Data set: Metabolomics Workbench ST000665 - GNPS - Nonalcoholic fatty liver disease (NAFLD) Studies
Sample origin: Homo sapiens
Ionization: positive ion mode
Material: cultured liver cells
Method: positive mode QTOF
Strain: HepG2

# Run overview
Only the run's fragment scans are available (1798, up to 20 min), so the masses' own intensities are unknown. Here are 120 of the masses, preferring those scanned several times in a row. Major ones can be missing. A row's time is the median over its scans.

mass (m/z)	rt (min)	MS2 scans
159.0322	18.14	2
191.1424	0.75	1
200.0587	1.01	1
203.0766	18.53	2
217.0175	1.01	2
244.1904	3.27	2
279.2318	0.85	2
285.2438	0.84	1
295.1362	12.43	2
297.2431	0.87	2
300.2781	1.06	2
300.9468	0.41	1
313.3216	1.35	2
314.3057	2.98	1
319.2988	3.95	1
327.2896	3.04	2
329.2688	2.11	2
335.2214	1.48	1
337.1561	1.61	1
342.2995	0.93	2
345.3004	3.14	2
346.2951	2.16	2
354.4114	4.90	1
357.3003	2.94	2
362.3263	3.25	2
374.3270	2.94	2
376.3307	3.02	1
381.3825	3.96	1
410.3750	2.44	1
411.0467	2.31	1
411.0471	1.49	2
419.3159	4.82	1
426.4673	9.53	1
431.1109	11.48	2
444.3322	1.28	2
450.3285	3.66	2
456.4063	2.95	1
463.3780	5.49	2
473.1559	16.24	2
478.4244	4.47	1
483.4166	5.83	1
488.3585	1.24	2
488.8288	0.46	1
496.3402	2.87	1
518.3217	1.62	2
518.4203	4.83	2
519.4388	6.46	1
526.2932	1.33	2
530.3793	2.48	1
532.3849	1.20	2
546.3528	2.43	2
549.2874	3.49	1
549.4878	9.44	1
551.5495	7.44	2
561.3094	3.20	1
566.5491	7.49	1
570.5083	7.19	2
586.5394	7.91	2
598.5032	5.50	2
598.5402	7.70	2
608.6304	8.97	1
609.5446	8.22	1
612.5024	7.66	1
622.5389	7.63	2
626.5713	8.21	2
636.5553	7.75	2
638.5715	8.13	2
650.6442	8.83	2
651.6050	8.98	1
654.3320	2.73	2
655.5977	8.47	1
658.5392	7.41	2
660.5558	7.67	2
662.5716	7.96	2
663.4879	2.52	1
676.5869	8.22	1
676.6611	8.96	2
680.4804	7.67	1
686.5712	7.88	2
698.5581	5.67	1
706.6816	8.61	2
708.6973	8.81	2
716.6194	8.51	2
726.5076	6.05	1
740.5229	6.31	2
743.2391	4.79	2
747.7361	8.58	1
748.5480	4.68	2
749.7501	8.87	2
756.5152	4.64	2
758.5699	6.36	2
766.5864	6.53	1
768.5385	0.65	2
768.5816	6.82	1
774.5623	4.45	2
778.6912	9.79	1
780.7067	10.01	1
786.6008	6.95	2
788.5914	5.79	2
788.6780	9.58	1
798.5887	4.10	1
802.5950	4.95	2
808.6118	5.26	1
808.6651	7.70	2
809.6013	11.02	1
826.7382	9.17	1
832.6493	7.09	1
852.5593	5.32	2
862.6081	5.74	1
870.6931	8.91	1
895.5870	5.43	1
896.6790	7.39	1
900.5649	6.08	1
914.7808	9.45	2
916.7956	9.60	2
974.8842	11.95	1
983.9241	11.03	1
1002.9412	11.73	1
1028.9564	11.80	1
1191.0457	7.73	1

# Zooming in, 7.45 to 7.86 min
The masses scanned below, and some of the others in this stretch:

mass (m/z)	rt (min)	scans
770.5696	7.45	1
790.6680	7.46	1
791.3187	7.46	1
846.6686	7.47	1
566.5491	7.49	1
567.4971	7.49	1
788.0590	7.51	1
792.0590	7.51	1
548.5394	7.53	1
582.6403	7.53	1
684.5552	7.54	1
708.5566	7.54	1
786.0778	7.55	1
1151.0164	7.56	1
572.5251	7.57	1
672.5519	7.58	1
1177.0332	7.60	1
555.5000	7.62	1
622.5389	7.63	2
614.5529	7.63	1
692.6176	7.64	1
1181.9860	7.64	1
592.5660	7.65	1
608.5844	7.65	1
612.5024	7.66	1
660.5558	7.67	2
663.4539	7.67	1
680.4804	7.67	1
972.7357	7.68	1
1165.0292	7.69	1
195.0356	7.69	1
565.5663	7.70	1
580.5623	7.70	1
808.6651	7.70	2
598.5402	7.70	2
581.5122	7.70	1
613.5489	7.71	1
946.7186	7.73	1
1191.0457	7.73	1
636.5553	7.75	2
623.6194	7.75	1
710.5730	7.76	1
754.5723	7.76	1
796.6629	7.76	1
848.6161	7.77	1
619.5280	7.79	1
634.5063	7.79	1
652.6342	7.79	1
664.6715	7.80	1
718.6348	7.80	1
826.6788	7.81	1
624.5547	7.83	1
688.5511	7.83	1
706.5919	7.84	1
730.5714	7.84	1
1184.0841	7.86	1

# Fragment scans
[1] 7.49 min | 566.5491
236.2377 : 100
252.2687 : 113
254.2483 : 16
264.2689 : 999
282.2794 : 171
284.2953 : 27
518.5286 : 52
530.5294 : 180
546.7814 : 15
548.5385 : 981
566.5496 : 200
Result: [M+H]+ of Cer 18:1;O2/18:0, C36H71NO3 (rule-based lipid annotation).
Peak assignments:
m/z 236.2377 C16H30N+
m/z 252.2687 C17H34N+
m/z 264.2689 C18H34N+
m/z 282.2794 C18H36NO+
m/z 518.5286 C35H68NO+ loss of CH4O2
m/z 530.5294 C36H68NO+ loss of 2 H2O
m/z 548.5385 C36H70NO2+ loss of H2O
m/z 566.5496 C36H72NO3+ (precursor)

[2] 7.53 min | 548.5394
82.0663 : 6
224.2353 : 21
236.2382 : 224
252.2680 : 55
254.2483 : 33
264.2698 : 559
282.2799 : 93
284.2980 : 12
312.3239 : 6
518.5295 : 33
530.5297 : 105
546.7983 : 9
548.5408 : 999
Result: Appears at about the same time as scan 1, and together they fit one molecule, C36H71NO3, as [M+H]+ there and [M+H-H2O]+ here. That would make the ion C36H70NO2+.
Peak assignments:
m/z 236.2382 C16H30N+
m/z 252.2680 C17H34N+
m/z 254.2483 C16H32NO+
m/z 264.2698 C18H34N+
m/z 282.2799 C18H36NO+
m/z 518.5295 C35H68NO+ loss of CH2O
m/z 530.5297 C36H68NO+ loss of H2O
m/z 548.5408 C36H70NO2+ (precursor)

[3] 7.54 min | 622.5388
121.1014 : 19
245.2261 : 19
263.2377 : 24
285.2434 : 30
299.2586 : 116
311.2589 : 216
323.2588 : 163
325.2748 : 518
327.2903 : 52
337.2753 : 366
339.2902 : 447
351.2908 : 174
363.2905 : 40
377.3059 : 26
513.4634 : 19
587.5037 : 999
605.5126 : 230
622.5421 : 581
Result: diacylglycerol; DG 35:3; C38H68O5; [M+NH4]+. Sum composition; the individual chains are not resolved.
Peak assignments:
m/z 299.2586 C18H35O3+
m/z 311.2589 C19H35O3+
m/z 323.2588 C20H35O3+
m/z 325.2748 C20H37O3+
m/z 327.2903 C20H39O3+
m/z 337.2753 C21H37O3+
m/z 339.2902 C21H39O3+
m/z 351.2908 C22H39O3+
m/z 587.5037 C38H67O4+ loss of H2O + NH3
m/z 605.5126 C38H69O5+ loss of NH3
m/z 622.5421 C38H72NO5+ (precursor)

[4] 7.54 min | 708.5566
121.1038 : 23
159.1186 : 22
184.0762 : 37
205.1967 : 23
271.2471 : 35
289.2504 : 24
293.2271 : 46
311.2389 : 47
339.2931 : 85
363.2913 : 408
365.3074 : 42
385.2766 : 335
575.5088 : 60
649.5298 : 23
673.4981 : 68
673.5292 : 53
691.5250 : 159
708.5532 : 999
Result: Ion formula C45H74NO5+; adduct and structure open. (p = 1.00).
Peak assignments:
m/z 184.0762 C12H10NO+
m/z 293.2271 C22H29+
m/z 311.2389 C22H31O+
m/z 339.2931 C24H37N+•
m/z 363.2913 C23H39O3+
m/z 365.3074 C23H41O3+
m/z 575.5088 C40H65NO+•
m/z 708.5532 C45H74NO5+ (precursor)

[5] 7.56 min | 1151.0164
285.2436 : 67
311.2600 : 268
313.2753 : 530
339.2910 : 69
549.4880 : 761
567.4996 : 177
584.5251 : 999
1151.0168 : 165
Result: Ion formula C70H136NO10+; adduct and structure open. This ion alone may not settle the call. Much of the strong signal is not assigned to this ion.

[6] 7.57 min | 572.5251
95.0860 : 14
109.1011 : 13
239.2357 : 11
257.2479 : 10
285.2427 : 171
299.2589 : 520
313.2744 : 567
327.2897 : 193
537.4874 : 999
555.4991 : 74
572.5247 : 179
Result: Lipid: DG 31:0 (C34H66O5, [M+NH4]+).
Peak assignments:
m/z 285.2427 C17H33O3+
m/z 299.2589 C18H35O3+
m/z 313.2744 C19H37O3+
m/z 327.2897 C20H39O3+
m/z 537.4874 C34H65O4+ loss of H2O + NH3
m/z 555.4991 C34H67O5+ loss of NH3
m/z 572.5247 C34H70NO5+ (precursor)

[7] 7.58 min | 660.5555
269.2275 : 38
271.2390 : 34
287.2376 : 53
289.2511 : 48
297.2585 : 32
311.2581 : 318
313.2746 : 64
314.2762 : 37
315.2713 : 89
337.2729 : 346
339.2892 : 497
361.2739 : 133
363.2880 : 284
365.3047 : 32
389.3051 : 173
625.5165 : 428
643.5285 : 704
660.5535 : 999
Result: [M+NH4]+ of DG 38:5, C41H70O5 (rule-based lipid annotation).
Peak assignments:
m/z 269.2275 C20H29+
m/z 287.2376 C20H31O+
m/z 289.2511 C20H33O+
m/z 297.2585 C22H33+
m/z 311.2581 C19H35O3+
m/z 313.2746 C19H37O3+
m/z 337.2729 C21H37O3+
m/z 339.2892 C21H39O3+
m/z 361.2739 C23H37O3+
m/z 363.2880 C23H39O3+
m/z 365.3047 C23H41O3+
m/z 389.3051 C25H41O3+
m/z 625.5165 C41H69O4+ loss of H2O + NH3
m/z 643.5285 C41H71O5+ loss of NH3
m/z 660.5535 C41H74NO5+ (precursor)

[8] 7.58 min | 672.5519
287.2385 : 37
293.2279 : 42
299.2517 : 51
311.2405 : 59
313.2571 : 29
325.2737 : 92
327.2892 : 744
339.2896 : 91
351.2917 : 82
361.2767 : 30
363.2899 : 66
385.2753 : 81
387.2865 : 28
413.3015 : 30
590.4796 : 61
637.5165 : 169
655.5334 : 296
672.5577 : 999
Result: Fragments are those of a diacylglycerol. Mass fits DG 39:6, C42H70O5, as [M+NH4]+.
Peak assignments:
m/z 287.2385 C20H31O+
m/z 293.2279 C22H29+
m/z 325.2737 C20H37O3+
m/z 327.2892 C20H39O3+
m/z 339.2896 C21H39O3+
m/z 363.2899 C23H39O3+
m/z 385.2753 C25H37O3+
m/z 590.4796 C36H64NO5+ loss of C6H10
m/z 637.5165 C42H69O4+ loss of H2O + NH3
m/z 655.5334 C42H71O5+ loss of NH3
m/z 672.5577 C42H74NO5+ (precursor)

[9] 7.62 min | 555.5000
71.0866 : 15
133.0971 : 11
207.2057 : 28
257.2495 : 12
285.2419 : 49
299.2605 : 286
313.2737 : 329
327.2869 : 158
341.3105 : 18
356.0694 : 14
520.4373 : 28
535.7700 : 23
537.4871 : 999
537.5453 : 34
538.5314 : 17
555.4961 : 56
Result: Elutes with scan 6, and the two masses fit one molecule, C34H66O5, as [M+NH4]+ there and [M+H]+ here. So this ion is probably C34H67O5+.
Peak assignments:
m/z 285.2419 C17H33O3+
m/z 313.2737 C19H37O3+
m/z 537.4871 C34H65O4+ loss of H2O
m/z 555.4961 C34H67O5+ (precursor)

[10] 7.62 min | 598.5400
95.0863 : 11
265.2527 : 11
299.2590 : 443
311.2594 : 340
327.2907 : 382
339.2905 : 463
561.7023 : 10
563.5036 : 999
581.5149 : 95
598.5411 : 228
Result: Fragments are those of a diacylglycerol. Mass fits DG 33:1, C36H68O5, as [M+NH4]+.
Peak assignments:
m/z 299.2590 C18H35O3+
m/z 311.2594 C19H35O3+
m/z 327.2907 C20H39O3+
m/z 339.2905 C21H39O3+
m/z 563.5036 C36H67O4+ loss of H2O + NH3
m/z 581.5149 C36H69O5+ loss of NH3
m/z 598.5411 C36H72NO5+ (precursor)

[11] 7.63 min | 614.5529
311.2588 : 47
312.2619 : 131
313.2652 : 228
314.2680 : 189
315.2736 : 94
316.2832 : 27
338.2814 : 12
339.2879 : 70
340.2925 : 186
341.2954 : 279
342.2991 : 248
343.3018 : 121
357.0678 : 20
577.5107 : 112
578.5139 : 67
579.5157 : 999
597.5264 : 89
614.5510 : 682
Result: Candidate ion formulas, none certain: C40H72NO3+ 0.50. Under C40H72NO3+: fragments: 597.5264 C40H69O3+, 579.5157 C40H67O2+, 342.2991 C20H40NO3+, 339.2879 C21H39O3+, 314.2680 C18H36NO3+, 311.2588 C19H35O3+. Precursor loses H2O + NH3 to 579.5157.

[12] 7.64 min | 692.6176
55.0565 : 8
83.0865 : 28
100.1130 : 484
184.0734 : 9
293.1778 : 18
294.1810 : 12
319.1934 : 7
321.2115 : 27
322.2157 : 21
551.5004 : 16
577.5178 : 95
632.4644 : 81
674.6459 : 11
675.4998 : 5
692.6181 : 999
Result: Likely formula C43H81NO5 ([M+H]+, ion C43H82NO5+). (p = 0.81).
Peak assignments:
m/z 83.0865 C6H11+
m/z 100.1130 C6H14N+
m/z 577.5178 C37H69O4+
m/z 692.6181 C43H82NO5+ (precursor)

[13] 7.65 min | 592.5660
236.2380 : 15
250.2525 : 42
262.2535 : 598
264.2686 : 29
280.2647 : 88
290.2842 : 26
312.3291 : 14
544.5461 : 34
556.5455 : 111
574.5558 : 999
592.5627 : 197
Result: A weak lead: Cer 38:2;O2, C38H73NO3, [M+H]+. (p = 0.59).
Peak assignments:
m/z 250.2525 C17H32N+
m/z 262.2535 C18H32N+
m/z 280.2647 C18H34NO+
m/z 556.5455 C38H70NO+ loss of 2 H2O
m/z 574.5558 C38H72NO2+ loss of H2O
m/z 592.5627 C38H74NO3+ (precursor)

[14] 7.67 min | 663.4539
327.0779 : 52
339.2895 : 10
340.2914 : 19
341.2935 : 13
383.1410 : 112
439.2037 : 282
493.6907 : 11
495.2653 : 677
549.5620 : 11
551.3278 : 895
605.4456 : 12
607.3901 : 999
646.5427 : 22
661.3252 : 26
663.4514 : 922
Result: C42H63O4P, seen as [M+H]+. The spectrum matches Tris(2,4-di-tert-butylphenyl)phosphate, CC(C)(C)c1ccc(OP(=O)(Oc2ccc(C(C)(C)C)cc2C(C)(C)C)Oc2ccc(C(C)(C)C)cc2C(C)(C)C)c(C(C)(C)C)c1 (MSI level 2).
Peak assignments:
m/z 383.1410 C22H24O4P+
m/z 439.2037 C26H32O4P+
m/z 495.2653 C30H40O4P+
m/z 551.3278 C34H48O4P+
m/z 607.3901 C38H56O4P+ loss of C4H8
m/z 663.4514 C42H64O4P+ (precursor)

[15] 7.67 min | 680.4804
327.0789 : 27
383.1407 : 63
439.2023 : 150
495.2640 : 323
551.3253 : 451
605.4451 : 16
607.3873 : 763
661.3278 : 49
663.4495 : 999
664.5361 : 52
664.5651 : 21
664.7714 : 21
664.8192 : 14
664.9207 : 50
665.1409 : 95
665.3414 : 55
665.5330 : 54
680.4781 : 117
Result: Comes out with scan 14, and together they fit one molecule, C42H63O4P, as [M+H]+ there and [M+NH4]+ here. That would make the ion C42H67NO4P+.

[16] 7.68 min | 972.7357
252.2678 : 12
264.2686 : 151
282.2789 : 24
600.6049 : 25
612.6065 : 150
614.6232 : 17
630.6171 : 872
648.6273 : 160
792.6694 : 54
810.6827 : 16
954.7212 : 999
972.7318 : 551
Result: Hex2Cer 18:1;O2/24:1, C54H101NO13, [M+H]+ (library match).
Peak assignments:
m/z 252.2678 C17H34N+
m/z 264.2686 C18H34N+
m/z 282.2789 C18H36NO+
m/z 600.6049 C41H78NO+
m/z 612.6065 C42H78NO+
m/z 630.6171 C42H80NO2+
m/z 954.7212 C54H100NO12+ loss of H2O
m/z 972.7318 C54H102NO13+ (precursor)

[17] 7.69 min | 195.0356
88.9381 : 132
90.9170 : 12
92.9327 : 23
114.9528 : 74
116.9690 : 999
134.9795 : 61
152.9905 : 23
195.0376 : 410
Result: Likely inorganic or metal-containing ion. (p = 0.80)

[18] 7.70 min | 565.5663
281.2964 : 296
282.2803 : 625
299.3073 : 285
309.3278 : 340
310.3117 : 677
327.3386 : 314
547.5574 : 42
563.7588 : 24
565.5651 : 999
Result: [M+H]+ of C36H72N2O2; probably N-[2-(hexadecanoylamino)ethyl]octadecanamide, CCCCCCCCCCCCCCCCCC(=O)NCCNC(=O)CCCCCCCCCCCCCCC or a near isomer. (p = 0.73). Likely class: Fatty Acyls.
Peak assignments:
m/z 281.2964 C18H37N2+
m/z 282.2803 C18H36NO+
m/z 299.3073 C18H39N2O+
m/z 309.3278 C20H41N2+
m/z 310.3117 C20H40NO+
m/z 327.3386 C20H43N2O+
m/z 547.5574 C36H71N2O+ loss of H2O
m/z 565.5651 C36H73N2O2+ (precursor)

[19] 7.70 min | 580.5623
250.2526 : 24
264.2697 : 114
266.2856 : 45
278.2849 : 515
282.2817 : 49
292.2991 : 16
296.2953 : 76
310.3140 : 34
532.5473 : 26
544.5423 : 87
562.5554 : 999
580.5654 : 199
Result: A weak lead: Cer 37:1;O2, C37H73NO3, [M+H]+. (p = 0.57).
Peak assignments:
m/z 264.2697 C18H34N+
m/z 266.2856 C18H36N+
m/z 278.2849 C19H36N+
m/z 296.2953 C19H38NO+
m/z 544.5423 C37H70NO+ loss of 2 H2O
m/z 562.5554 C37H72NO2+ loss of H2O
m/z 580.5654 C37H74NO3+ (precursor)

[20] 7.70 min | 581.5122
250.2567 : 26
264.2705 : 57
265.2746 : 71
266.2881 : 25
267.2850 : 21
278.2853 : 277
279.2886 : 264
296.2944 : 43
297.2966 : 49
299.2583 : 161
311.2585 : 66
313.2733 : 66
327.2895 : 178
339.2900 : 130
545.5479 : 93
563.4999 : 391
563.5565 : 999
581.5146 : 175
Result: Comes out with scan 10, and the two masses fit one molecule, C36H68O5, as [M+NH4]+ there and [M+H]+ here. The ion is then C36H69O5+.

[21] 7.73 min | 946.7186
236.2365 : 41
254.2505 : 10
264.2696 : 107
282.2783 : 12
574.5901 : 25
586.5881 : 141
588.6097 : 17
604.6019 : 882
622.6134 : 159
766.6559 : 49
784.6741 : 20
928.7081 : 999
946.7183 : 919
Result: Likely formula C52H99NO13 ([M+H]+, ion C52H100NO13+). (p = 1.00).
Peak assignments:
m/z 236.2365 C16H30N+
m/z 264.2696 C18H34N+
m/z 604.6019 C40H78NO2+
m/z 622.6134 C40H80NO3+
m/z 766.6559 C46H88NO7+
m/z 928.7081 C52H98NO12+ loss of H2O
m/z 946.7183 C52H100NO13+ (precursor)

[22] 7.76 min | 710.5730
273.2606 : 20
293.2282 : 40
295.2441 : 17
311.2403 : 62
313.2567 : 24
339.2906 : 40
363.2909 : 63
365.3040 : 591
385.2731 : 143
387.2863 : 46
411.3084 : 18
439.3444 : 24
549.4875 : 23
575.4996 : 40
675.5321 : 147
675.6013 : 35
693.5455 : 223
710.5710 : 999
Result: The fragments point to diacylglycerol: DG 20:2_22:6, C45H72O5, [M+NH4]+.
Peak assignments:
m/z 293.2282 C22H29+
m/z 339.2906 C21H39O3+
m/z 363.2909 C23H39O3+
m/z 365.3040 C23H41O3+
m/z 385.2731 C25H37O3+
m/z 675.5321 C45H71O4+ loss of H2O + NH3
m/z 693.5455 C45H73O5+ loss of NH3
m/z 710.5710 C45H76NO5+ (precursor)

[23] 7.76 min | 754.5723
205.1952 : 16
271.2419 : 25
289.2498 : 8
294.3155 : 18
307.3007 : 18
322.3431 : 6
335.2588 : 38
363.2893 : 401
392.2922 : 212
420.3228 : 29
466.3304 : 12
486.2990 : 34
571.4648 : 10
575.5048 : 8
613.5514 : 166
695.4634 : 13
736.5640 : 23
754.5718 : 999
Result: A weak lead: PE O-38:4, C43H80NO7P, [M+H]+. (p = 0.59).
Peak assignments:
m/z 271.2419 C20H31+
m/z 294.3155 C20H40N+
m/z 307.3007 C21H39O+
m/z 335.2588 C21H35O3+
m/z 363.2893 C23H39O3+
m/z 392.2922 C20H43NO4P+
m/z 420.3228 C22H47NO4P+
m/z 486.2990 C25H45NO6P+
m/z 736.5640 C43H79NO6P+ loss of H2O
m/z 754.5718 C43H81NO7P+ (precursor)

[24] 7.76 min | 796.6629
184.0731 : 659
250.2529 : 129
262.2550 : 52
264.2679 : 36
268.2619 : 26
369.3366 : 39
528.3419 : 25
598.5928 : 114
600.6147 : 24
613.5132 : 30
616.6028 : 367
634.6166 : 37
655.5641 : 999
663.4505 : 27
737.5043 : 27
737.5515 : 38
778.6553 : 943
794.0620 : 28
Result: Precursor loses H2O to 778.6553, C6H12O6 to 616.6028.

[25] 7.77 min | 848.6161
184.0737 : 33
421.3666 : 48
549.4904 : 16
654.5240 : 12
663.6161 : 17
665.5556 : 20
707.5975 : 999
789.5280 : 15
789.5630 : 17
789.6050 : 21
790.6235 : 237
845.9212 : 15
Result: Level 3: PE 44:6 | C49H86NO8P | [M+H]+. Only the total of carbons and double bonds is known.
Peak assignments:
m/z 421.3666 C27H49O3+
m/z 707.5975 C47H79O4+

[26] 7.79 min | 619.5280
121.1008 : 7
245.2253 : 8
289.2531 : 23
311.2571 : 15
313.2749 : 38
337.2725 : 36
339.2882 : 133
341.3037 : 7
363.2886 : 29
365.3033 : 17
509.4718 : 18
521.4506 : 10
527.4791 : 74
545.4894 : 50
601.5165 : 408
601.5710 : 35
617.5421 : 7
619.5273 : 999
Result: Likely formula C39H70O5 ([M+H]+, ion C39H71O5+). (p = 0.98).
Peak assignments:
m/z 289.2531 C20H33O+
m/z 313.2749 C19H37O3+
m/z 337.2725 C21H37O3+
m/z 339.2882 C21H39O3+
m/z 363.2886 C23H39O3+
m/z 365.3033 C23H41O3+
m/z 509.4718 C36H61O+
m/z 601.5165 C39H69O4+ loss of H2O
m/z 619.5273 C39H71O5+ (precursor)

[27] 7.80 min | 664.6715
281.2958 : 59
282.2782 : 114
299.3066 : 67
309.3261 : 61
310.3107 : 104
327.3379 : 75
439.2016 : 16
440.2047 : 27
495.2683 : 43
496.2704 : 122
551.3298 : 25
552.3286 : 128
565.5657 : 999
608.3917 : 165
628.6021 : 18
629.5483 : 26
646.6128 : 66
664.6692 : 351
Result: Candidate ion formulas, none certain: C42H86N3O2+ 0.10.

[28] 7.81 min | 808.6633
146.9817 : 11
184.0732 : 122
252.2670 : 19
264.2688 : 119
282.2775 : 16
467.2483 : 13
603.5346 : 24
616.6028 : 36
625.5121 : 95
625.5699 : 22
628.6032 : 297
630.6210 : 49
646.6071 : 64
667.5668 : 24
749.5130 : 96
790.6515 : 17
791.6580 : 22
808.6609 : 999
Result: Lipid: HexCer 18:1;O2/24:2 (C48H89NO8, [M+H]+).
Peak assignments:
m/z 264.2688 C18H34N+
m/z 603.5346 C39H71O4+
m/z 616.6028 C41H78NO2+
m/z 628.6032 C42H78NO2+
m/z 630.6210 C42H80NO2+
m/z 646.6071 C46H78O+•
m/z 790.6515 C48H88NO7+ loss of H2O
m/z 808.6609 C48H90NO8+ (precursor)

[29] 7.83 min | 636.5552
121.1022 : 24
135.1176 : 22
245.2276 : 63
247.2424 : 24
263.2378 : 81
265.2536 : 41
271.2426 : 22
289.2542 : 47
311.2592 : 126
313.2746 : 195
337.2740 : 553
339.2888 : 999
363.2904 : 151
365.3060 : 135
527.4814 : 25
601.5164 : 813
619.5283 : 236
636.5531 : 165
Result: Comes out with scan 26, and together they fit one molecule, C39H70O5, as [M+H]+ there and [M+NH4]+ here. Level 3: DG 18:1_18:2 | C39H70O5 | [M+NH4]+.
Peak assignments:
m/z 245.2276 C18H29+
m/z 263.2378 C18H31O+
m/z 265.2536 C18H33O+
m/z 289.2542 C20H33O+
m/z 311.2592 C19H35O3+
m/z 313.2746 C19H37O3+
m/z 337.2740 C21H37O3+
m/z 339.2888 C21H39O3+
m/z 363.2904 C23H39O3+
m/z 365.3060 C23H41O3+
m/z 601.5164 C39H69O4+ loss of H2O + NH3
m/z 619.5283 C39H71O5+ loss of NH3
m/z 636.5531 C39H74NO5+ (precursor)

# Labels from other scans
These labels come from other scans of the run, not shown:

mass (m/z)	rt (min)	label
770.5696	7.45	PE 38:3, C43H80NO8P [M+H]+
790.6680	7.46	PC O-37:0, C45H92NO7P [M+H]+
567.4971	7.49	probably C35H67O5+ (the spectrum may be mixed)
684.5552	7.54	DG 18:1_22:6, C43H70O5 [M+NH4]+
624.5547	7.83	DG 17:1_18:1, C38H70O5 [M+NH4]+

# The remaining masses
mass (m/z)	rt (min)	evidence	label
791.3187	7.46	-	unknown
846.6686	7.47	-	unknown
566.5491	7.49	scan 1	Cer 18:1;O2/18:0, C36H71NO3 [M+H]+
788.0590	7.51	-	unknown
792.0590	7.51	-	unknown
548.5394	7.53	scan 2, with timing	probably [M+H-H2O]+ of the molecule that gives 566.5491 (Cer 18:1;O2/18:0)
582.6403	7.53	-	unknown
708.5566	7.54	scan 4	C45H74NO5+
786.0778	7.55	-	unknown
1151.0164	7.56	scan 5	probably C70H136NO10+ (the spectrum may be mixed)
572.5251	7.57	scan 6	DG 31:0, C34H66O5 [M+NH4]+
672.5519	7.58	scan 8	DG 39:6, C42H70O5 [M+NH4]+
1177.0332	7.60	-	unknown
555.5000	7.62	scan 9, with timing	probably [M+H]+ of the molecule that gives 572.5251 (DG 31:0)
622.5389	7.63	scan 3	DG 35:3, C38H68O5 [M+NH4]+
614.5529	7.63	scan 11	unknown
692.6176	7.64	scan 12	probably C43H81NO5 [M+H]+
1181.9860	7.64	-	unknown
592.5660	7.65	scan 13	tentatively Cer 38:2;O2, C38H73NO3 [M+H]+
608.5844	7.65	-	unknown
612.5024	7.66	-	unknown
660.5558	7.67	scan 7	DG 38:5, C41H70O5 [M+NH4]+
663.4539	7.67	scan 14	putatively Tris(2,4-di-tert-butylphenyl)phosphate, C42H63O4P [M+H]+, usually a lab contaminant
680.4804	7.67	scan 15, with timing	probably [M+NH4]+ of the molecule that gives 663.4539 (putatively Tris(2,4-di-tert-butylphenyl)phosphate), usually a lab contaminant
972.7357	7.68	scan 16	putatively Hex2Cer 18:1;O2/24:1, C54H101NO13 [M+H]+
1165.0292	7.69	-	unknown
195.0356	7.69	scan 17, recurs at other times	probably an inorganic or metal-containing ion (perhaps background, or a peak's tail)
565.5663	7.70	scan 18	likely N-[2-(hexadecanoylamino)ethyl]octadecanamide or an isomer, C36H72N2O2 [M+H]+, usually a lab contaminant
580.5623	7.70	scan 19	tentatively Cer 37:1;O2, C37H73NO3 [M+H]+
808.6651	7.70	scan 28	HexCer 18:1;O2/24:2, C48H89NO8 [M+H]+
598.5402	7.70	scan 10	DG 33:1, C36H68O5 [M+NH4]+
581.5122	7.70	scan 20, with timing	probably [M+H]+ of the molecule that gives 598.5402 (DG 33:1)
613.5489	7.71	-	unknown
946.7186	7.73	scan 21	probably C52H99NO13 [M+H]+
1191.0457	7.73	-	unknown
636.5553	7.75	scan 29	DG 18:1_18:2, C39H70O5 [M+NH4]+
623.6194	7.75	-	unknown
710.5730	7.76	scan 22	DG 20:2_22:6, C45H72O5 [M+NH4]+
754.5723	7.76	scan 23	tentatively PE O-38:4, C43H80NO7P [M+H]+
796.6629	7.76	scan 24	unknown
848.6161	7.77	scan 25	PE 44:6, C49H86NO8P [M+H]+
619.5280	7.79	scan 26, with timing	probably [M+H]+ of the molecule that gives 636.5553 (DG 18:1_18:2)
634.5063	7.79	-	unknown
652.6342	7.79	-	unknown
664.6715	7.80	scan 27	unknown
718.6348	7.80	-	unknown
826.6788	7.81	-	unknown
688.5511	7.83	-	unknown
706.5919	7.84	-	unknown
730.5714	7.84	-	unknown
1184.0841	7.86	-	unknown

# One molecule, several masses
- At 7.49 min, 2 masses probably come from one molecule, Cer 18:1;O2/18:0 (C36H71NO3): 566.5491 [M+H]+ and 548.5394 [M+H-H2O]+.
- At 7.57 min, 2 masses probably come from one molecule, DG 31:0 (C34H66O5): 572.5251 [M+NH4]+ and 555.5000 [M+H]+.
- At 7.67 min, 2 masses probably come from one molecule, putatively Tris(2,4-di-tert-butylphenyl)phosphate (C42H63O4P), usually a lab contaminant: 663.4539 [M+H]+ and 680.4804 [M+NH4]+.
- At 7.70 min, 2 masses probably come from one molecule, DG 33:1 (C36H68O5): 598.5402 [M+NH4]+ and 581.5122 [M+H]+.
- At 7.75 min, 2 masses probably come from one molecule, DG 18:1_18:2 (C39H70O5): 636.5553 [M+NH4]+ and 619.5280 [M+H]+.